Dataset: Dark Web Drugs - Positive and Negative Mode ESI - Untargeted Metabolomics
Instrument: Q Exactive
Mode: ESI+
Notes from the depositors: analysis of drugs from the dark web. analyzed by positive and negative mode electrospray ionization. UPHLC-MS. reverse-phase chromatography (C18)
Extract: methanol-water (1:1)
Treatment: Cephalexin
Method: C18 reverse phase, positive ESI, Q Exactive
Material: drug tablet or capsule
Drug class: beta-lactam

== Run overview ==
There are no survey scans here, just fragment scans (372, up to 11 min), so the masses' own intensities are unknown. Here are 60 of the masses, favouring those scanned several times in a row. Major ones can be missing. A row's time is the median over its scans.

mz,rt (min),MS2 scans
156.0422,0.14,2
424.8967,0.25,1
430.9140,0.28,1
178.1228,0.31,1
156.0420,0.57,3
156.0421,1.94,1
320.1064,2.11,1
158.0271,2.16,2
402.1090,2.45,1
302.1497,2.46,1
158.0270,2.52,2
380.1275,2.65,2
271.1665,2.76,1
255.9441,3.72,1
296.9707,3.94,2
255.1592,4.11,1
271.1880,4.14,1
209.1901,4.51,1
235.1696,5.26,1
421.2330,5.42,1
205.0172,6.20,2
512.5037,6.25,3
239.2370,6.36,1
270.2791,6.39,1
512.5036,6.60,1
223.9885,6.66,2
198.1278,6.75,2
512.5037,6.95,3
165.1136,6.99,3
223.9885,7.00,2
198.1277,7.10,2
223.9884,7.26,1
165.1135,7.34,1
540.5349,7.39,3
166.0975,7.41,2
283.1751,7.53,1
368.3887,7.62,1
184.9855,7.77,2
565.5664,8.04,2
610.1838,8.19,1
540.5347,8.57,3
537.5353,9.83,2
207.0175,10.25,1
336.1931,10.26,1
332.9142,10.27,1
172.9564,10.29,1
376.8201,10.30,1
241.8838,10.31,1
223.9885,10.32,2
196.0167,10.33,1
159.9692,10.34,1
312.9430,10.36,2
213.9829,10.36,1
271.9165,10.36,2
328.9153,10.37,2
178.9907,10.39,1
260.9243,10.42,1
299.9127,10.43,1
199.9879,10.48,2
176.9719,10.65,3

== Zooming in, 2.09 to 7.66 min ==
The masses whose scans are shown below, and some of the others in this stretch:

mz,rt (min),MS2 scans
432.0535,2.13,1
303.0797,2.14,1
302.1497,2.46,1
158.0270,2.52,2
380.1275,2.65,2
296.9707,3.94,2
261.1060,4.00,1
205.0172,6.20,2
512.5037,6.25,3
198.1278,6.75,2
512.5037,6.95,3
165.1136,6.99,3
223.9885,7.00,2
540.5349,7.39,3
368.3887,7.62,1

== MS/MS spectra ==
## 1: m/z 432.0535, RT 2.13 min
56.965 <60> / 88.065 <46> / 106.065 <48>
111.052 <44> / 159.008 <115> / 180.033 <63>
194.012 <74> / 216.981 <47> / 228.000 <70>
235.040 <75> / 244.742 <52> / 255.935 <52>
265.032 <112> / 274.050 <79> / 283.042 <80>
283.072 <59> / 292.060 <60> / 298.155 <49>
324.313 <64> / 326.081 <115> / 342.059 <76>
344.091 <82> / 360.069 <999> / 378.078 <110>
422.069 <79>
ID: Tentative formulas, best first: C23H14NO6S+ 0.19.

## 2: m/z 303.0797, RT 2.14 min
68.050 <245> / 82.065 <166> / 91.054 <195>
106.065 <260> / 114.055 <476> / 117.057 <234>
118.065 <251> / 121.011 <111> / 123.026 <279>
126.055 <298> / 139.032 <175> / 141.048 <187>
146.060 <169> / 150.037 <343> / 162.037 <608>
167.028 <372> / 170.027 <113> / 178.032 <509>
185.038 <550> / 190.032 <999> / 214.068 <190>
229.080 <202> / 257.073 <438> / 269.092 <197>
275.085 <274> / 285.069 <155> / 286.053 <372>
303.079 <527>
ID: C15H15N2O3S+; most likely C15H14N2O3S as [M+H]+. No structure assigned. Estimated probability 0.80.
Fragment ions:
303.079 = C15H15N2O3S+ (precursor)
286.053 = C15H12NO3S+
285.069 = C15H13N2O2S+
275.085 = C14H15N2O2S+
269.092 = C15H13N2O3+
229.080 = C13H13N2S+
214.068 = C13H12NS+
190.032 = C10H8NOS+
185.038 = C7H9N2O2S+
178.032 = C9H8NOS+
170.027 = C7H8NO2S+
167.028 = C7H7N2OS+
162.037 = C9H8NS+
150.037 = C8H8NS+
146.060 = C9H8NO+
141.048 = C6H9N2S+
139.032 = C6H7N2S+
126.055 = C6H8NO2+
123.026 = C7H7S+
121.011 = C7H5S+
118.065 = C8H8N+
117.057 = C8H7N+•
114.055 = C5H8NO2+
106.065 = C7H8N+
91.054 = C7H7+
82.065 = C5H8N+
68.050 = C4H6N+

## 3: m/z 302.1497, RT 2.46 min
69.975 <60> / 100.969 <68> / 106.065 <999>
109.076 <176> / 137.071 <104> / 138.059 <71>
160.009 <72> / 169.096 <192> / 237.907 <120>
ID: Ion formula probably C16H20N3O3+. Estimated probability 0.70.
Fragment ions:
169.096 = C8H13N2O2+
137.071 = C7H9N2O+
109.076 = C6H9N2+
106.065 = C7H8N+

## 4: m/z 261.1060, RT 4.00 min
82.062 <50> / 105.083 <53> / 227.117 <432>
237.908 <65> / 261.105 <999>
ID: Ion formula probably C14H17N2OS+. A better scan would help confirm this. Estimated probability 0.69.
Fragment ions:
261.105 = C14H17N2OS+ (precursor)
227.117 = C14H15N2O+

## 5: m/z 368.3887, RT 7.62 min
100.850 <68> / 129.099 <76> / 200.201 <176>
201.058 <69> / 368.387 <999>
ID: The ion is C24H50NO+.

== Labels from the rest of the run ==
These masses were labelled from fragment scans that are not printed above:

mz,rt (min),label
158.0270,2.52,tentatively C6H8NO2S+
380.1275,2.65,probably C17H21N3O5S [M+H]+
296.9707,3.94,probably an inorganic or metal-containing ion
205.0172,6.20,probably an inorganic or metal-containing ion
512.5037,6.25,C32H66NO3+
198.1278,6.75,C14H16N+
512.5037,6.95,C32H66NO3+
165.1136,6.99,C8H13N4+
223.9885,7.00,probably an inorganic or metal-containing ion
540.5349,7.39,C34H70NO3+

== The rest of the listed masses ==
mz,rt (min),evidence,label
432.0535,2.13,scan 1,not assigned
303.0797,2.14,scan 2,probably C15H14N2O3S [M+H]+
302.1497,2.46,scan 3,tentatively C16H20N3O3+
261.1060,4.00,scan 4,tentatively C14H17N2OS+
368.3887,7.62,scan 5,probably C24H50NO+